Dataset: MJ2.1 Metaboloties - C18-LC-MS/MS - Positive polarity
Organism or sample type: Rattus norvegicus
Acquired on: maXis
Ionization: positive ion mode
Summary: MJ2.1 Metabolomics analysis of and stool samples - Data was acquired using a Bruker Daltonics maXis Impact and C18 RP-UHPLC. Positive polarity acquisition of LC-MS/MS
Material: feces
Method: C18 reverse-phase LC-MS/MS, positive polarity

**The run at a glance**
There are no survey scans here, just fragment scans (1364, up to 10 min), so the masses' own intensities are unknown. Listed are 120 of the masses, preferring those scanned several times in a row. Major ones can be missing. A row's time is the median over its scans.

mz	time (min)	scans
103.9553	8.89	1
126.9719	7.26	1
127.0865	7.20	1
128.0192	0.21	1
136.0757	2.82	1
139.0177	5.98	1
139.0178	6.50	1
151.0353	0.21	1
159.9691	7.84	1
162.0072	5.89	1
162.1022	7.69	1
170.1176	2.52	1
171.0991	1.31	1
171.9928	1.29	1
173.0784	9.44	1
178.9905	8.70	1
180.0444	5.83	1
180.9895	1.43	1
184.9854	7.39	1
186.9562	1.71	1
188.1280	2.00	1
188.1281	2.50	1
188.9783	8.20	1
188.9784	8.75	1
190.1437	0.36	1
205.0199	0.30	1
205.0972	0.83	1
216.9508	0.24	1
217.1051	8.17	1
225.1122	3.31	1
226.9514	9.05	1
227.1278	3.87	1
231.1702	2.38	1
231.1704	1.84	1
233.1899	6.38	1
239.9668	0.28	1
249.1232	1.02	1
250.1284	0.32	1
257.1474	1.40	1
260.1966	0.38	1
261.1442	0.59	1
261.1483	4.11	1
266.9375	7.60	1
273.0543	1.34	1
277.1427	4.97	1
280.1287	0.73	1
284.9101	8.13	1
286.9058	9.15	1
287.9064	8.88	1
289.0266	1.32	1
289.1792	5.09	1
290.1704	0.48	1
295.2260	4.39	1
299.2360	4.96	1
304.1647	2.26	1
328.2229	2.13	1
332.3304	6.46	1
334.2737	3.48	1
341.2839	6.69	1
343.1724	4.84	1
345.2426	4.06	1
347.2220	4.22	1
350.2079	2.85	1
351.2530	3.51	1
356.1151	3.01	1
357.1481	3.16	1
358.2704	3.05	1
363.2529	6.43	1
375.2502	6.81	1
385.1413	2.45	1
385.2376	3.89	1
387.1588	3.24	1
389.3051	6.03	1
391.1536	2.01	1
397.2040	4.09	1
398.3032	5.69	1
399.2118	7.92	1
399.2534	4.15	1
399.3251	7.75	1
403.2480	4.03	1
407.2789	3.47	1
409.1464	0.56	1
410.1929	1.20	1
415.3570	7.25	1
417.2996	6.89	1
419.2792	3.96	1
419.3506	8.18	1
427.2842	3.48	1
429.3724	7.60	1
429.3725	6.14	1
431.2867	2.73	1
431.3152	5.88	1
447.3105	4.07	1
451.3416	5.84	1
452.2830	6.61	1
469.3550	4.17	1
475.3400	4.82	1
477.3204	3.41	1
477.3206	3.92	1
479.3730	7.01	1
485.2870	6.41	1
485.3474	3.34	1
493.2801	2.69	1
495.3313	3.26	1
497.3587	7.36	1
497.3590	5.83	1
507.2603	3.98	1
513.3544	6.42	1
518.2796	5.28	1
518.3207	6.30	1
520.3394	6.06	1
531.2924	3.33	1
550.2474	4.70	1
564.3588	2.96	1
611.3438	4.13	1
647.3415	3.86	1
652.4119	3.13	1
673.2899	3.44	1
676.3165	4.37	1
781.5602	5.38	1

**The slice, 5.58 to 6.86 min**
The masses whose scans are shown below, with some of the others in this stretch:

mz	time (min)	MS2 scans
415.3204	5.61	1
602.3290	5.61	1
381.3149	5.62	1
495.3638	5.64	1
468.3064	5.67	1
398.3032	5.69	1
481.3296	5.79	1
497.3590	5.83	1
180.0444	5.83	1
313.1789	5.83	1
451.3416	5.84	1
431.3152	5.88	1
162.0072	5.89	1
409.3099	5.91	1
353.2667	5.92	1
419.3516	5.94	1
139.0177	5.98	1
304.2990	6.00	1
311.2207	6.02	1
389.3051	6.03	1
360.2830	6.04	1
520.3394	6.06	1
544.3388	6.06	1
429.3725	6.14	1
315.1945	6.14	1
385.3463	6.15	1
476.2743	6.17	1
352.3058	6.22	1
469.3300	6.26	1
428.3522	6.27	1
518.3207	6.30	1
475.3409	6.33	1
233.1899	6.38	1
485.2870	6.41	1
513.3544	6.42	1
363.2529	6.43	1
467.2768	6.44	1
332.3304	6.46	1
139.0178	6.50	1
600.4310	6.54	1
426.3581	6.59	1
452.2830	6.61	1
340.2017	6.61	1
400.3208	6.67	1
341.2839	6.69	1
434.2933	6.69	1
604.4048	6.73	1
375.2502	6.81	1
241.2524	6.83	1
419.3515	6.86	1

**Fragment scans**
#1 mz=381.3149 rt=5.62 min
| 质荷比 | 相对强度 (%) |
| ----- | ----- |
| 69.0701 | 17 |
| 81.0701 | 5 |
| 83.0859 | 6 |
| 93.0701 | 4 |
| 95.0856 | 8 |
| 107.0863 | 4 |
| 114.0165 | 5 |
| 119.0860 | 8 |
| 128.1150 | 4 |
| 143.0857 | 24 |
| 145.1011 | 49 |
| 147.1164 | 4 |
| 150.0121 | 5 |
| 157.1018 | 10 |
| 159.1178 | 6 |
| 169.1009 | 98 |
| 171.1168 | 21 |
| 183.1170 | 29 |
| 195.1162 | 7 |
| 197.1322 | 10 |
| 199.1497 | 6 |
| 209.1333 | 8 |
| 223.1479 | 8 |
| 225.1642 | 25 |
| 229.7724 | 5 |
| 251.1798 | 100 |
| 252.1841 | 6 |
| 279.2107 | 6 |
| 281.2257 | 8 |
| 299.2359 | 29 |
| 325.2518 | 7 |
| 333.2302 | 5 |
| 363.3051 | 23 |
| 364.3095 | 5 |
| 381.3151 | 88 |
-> Composition C27H41O+; not identified further.

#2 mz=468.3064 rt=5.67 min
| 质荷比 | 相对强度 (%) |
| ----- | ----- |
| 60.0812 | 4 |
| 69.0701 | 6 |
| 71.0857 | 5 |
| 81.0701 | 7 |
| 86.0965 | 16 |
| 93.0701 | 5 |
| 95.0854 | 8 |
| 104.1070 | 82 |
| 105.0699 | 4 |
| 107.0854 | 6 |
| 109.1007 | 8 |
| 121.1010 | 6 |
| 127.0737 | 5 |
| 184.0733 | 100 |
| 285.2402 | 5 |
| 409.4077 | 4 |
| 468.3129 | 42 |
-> lysophosphatidylcholine; LPC 14:0; C22H46NO7P; [M+H]+.

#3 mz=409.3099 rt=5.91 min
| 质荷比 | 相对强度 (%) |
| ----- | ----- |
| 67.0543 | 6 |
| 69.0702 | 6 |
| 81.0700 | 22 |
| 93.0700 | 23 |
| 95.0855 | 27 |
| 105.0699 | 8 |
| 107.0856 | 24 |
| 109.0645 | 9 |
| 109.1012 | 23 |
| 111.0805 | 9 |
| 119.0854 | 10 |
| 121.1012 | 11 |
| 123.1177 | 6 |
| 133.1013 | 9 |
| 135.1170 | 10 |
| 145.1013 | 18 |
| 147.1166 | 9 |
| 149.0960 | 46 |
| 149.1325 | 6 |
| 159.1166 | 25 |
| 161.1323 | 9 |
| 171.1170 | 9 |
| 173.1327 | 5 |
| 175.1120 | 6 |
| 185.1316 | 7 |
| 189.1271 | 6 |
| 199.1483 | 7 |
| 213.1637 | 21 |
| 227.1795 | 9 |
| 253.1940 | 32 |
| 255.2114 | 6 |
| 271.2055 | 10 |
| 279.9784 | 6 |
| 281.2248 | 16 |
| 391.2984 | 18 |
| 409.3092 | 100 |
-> Ion formula probably C28H41O2+. Another ion of the same compound would help confirm this.

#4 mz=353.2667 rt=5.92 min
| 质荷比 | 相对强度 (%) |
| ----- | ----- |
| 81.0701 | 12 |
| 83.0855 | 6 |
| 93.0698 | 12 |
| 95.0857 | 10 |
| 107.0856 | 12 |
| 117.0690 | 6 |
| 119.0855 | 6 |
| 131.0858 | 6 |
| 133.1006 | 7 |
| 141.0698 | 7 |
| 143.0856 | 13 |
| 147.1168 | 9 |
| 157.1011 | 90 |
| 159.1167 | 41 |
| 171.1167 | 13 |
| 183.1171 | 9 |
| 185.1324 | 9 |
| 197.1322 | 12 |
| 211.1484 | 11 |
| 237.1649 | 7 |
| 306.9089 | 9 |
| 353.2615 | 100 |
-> Ranked ion formulas (unconfirmed): C21H37O4+, score 0.30. By mass alone: 143.0856 C11H11+, 107.0856 C8H11+, 95.0857 C7H11+, 93.0698 C7H9+, 81.0701 C6H9+.

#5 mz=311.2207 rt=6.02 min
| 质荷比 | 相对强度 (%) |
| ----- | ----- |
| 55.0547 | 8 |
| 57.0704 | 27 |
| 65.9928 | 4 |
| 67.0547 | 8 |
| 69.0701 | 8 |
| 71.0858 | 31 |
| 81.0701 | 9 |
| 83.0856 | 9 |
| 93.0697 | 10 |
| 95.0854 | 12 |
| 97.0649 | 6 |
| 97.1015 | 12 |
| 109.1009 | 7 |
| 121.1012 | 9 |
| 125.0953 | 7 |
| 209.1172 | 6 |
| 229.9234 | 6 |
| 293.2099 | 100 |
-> Ion formula probably C18H31O4+.

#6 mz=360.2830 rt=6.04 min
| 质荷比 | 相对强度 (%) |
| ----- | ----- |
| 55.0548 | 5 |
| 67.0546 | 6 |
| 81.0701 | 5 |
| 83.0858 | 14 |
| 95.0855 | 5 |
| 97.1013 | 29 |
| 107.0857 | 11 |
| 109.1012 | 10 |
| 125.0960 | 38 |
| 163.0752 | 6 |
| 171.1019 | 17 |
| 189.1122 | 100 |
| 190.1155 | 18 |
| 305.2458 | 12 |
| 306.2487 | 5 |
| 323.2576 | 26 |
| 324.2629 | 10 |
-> By mass alone: 109.1012 C8H13+, 107.0857 C8H11+, 97.1013 C7H13+, 83.0858 C6H11+, 67.0546 C5H7+.

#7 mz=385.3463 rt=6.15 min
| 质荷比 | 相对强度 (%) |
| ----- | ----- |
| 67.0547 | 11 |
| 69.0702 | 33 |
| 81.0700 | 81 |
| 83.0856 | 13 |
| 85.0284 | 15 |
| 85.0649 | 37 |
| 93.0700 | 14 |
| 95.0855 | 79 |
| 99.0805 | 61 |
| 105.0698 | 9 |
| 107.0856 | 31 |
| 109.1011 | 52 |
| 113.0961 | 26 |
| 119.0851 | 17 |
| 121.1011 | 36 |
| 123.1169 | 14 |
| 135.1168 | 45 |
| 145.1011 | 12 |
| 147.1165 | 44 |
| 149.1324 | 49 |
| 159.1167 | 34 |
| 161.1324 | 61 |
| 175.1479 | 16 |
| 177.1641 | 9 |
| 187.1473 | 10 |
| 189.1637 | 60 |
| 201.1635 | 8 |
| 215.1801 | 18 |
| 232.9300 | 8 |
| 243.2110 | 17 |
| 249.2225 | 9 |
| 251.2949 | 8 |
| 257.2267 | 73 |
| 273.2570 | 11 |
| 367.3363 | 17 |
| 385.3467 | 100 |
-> Composition C27H45O+; not identified further.

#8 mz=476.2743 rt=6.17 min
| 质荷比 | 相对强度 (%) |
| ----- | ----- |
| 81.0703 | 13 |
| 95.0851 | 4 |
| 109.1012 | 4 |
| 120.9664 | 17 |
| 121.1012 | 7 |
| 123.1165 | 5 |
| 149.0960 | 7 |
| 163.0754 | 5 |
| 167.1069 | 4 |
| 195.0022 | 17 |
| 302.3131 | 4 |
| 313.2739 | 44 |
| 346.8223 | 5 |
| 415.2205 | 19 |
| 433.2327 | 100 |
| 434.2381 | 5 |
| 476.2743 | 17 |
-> Level 3: C21H44NO7P | [M+Na]+ | LPE 16:0 or isomer.

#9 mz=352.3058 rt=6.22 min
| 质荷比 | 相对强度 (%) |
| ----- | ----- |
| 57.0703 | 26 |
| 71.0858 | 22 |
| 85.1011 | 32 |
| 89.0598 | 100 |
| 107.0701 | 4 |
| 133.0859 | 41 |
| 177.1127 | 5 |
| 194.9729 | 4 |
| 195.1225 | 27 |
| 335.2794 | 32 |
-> Peaks explained: 335.2794 C18H39O5+, 195.1225 C8H19O5+, 85.1011 C6H13+. Ion C18H42NO5+, likely [M+NH4]+ of C18H38O5; structure open.
Chance of each structure for C18H38O5 [M+NH4]+: 2-[2-[2-(2-decoxyethoxy)ethoxy]ethoxy]ethanol, CCCCCCCCCCOCCOCCOCCOCCO, p=0.37; 2-[2-[2-[2-(8-methylnonoxy)ethoxy]ethoxy]ethoxy]ethanol, CC(C)CCCCCCCOCCOCCOCCOCCO, p=0.05; other, p=0.58

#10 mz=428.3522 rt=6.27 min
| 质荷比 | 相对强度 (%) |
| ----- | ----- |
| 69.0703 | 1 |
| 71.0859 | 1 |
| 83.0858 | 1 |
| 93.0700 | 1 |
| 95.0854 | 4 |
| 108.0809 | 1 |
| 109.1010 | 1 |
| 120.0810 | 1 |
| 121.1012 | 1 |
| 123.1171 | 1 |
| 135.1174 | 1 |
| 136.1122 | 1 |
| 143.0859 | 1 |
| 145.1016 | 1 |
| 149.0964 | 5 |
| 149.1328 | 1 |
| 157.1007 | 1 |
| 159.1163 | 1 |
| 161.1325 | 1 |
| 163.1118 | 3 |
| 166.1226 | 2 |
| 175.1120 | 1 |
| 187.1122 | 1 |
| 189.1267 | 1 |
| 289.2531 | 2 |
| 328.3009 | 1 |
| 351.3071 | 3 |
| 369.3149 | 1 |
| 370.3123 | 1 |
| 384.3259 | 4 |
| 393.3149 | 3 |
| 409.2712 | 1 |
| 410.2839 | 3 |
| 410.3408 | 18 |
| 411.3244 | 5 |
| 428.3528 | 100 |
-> Ion formula probably C28H46NO2+.

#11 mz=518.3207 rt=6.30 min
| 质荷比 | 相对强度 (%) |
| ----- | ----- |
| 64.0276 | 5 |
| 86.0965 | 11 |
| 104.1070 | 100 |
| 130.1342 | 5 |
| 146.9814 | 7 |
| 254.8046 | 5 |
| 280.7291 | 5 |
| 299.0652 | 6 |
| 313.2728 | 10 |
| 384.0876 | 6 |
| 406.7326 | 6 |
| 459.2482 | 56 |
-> Neutral losses: C3H9N (trimethylamine) to 459.2482. Diagnostic: 104.1070 choline. [M+Na]+ of LPC 16:0, C24H50NO7P; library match, given at the level the spectrum supports.

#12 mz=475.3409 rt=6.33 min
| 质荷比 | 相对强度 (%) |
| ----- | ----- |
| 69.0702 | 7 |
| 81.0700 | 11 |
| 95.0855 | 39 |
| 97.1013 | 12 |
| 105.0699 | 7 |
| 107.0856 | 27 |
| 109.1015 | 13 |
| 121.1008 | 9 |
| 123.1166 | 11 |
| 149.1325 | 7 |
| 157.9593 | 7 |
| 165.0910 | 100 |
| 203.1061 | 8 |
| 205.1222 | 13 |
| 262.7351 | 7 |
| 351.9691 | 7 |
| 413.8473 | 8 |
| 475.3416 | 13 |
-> Fragment formulas: 165.0910 C10H13O2+, 95.0855 C7H11+. Composition C29H47O5+; not identified further. Likely class: Prenol lipids.

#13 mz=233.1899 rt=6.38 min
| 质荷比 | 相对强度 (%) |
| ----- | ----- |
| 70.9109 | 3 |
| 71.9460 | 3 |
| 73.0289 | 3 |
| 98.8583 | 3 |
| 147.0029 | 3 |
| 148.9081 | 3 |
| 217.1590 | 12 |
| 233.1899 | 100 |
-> Ion C16H25O+, likely [M+H]+ of C16H24O; structure open.

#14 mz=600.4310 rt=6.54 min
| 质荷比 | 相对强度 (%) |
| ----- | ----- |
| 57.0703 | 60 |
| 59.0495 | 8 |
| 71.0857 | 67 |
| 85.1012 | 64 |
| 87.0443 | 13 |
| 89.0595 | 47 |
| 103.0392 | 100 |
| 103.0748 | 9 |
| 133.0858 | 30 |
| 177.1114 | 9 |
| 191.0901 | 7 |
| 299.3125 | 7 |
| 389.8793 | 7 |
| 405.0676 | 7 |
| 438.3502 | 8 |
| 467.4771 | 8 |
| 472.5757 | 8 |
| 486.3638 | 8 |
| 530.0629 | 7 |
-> Assigned product ions: 103.0392 C4H7O3+, 71.0857 C5H11+. Ion C29H62NO11+, likely [M+NH4]+ of C29H58O11; structure open.
Chance of each structure for C29H58O11 [M+NH4]+: CCCCCCCCCCCOCCOCCOCCOCCOCCOCCOCCOCCOCC(=O)O (in silico), p=0.19; other, p=0.81

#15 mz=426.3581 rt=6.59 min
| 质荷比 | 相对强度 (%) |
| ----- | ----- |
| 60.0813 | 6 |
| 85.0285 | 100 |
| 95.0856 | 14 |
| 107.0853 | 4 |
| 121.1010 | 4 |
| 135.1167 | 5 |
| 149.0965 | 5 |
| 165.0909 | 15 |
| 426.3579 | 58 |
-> Fragments: 165.0909 C10H13O2+, 95.0856 C7H11+, 85.0285 C4H5O2+, 60.0813 C3H10N+. Composition C25H48NO4+; not identified further.

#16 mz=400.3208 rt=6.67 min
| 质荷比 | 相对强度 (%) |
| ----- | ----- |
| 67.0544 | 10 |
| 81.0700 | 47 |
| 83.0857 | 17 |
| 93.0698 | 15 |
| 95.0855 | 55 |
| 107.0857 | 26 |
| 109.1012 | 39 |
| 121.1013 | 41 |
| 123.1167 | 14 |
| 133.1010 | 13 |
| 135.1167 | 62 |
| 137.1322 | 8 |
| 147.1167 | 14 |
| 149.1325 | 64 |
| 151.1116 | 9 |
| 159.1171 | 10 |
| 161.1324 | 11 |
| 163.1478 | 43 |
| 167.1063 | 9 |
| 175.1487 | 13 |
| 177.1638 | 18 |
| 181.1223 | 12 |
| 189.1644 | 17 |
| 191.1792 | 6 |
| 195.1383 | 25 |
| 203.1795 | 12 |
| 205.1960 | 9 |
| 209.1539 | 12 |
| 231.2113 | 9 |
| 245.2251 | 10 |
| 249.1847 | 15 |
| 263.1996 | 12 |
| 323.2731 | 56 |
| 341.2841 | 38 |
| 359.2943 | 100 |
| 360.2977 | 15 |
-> Assigned product ions: 359.2943 C24H39O2+, 323.2731 C24H35+, 149.1325 C11H17+, 135.1167 C10H15+. Composition C26H42NO2+; not identified further.

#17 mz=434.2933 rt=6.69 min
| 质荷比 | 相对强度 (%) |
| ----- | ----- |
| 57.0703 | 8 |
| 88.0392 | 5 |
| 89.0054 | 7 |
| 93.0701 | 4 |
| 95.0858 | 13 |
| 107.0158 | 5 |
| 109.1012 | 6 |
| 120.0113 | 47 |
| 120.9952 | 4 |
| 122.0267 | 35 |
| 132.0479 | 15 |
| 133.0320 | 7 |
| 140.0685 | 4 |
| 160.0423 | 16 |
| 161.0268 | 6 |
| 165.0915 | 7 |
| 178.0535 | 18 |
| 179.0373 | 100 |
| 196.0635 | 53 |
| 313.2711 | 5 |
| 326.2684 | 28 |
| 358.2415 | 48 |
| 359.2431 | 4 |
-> Ion C22H44NO5S+, likely [M+H]+ of C22H43NO5S; structure open.
Chance of each structure for C22H43NO5S [M+H]+: CCCCCCCCCCCCCCCC(=O)NC(CSCC(O)CO)C(=O)O, p=0.50; CCCCCCCCCCCCCCCC(=O)NC(CSC(CO)CO)C(=O)O, p=0.09; other, p=0.41

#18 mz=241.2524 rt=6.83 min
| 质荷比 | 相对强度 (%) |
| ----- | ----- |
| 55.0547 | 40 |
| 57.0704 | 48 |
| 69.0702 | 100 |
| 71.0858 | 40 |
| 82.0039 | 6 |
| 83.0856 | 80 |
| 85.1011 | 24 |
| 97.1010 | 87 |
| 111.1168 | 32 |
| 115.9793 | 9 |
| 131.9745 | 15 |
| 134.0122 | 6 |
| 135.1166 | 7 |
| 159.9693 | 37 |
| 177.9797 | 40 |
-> Fragment formulas: 97.1010 C7H13+, 83.0856 C6H11+, 69.0702 C5H9+, 57.0704 C4H9+. Composition C16H33O+; not identified further.

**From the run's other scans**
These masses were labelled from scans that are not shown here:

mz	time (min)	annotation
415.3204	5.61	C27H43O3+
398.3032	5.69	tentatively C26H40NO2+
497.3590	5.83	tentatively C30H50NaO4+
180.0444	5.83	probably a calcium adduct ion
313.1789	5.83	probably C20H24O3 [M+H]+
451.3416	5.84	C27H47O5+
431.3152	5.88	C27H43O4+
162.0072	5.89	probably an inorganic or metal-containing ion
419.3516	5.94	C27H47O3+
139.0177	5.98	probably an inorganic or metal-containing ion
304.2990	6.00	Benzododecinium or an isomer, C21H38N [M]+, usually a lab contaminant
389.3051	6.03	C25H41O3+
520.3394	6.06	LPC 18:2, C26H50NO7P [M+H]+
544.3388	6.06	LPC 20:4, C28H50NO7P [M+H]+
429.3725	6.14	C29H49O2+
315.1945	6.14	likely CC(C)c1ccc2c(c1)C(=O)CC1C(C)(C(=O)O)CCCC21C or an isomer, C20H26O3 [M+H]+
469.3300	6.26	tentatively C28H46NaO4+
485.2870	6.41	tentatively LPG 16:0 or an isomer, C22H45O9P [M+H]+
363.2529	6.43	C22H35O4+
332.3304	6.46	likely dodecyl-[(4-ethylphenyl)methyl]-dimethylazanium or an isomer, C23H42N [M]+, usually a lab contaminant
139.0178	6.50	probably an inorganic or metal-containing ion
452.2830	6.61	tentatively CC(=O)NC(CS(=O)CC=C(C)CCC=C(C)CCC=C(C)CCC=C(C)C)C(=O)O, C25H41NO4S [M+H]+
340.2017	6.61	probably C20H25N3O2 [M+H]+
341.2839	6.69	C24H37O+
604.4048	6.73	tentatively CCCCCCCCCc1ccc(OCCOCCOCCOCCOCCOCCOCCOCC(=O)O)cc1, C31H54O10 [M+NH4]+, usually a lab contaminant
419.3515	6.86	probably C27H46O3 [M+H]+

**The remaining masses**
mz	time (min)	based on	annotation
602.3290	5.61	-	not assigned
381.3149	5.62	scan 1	C27H41O+
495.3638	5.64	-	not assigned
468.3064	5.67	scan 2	LPC 14:0, C22H46NO7P [M+H]+
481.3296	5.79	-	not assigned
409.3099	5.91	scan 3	tentatively C28H41O2+
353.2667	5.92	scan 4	not assigned
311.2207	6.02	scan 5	tentatively C18H31O4+
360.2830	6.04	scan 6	not assigned
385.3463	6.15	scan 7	C27H45O+
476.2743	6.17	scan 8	tentatively LPE 16:0 or an isomer, C21H44NO7P [M+Na]+
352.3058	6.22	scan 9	probably C18H38O5 [M+NH4]+
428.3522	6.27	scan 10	tentatively C28H46NO2+
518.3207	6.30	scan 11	putatively LPC 16:0, C24H50NO7P [M+Na]+
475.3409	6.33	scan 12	C29H47O5+
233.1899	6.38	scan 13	probably C16H24O [M+H]+
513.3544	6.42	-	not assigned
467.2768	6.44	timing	probably [M+H-H2O]+ of the molecule that gives 485.2870 (tentatively LPG 16:0 or an isomer)
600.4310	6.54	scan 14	probably C29H58O11 [M+NH4]+
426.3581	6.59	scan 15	C25H48NO4+
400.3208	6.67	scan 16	C26H42NO2+
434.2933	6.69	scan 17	probably C22H43NO5S [M+H]+
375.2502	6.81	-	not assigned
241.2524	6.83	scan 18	C16H33O+

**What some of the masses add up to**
- At 6.41 min, 2 masses probably come from one molecule, tentatively LPG 16:0 or an isomer (C22H45O9P): 485.2870 [M+H]+ and 467.2768 [M+H-H2O]+.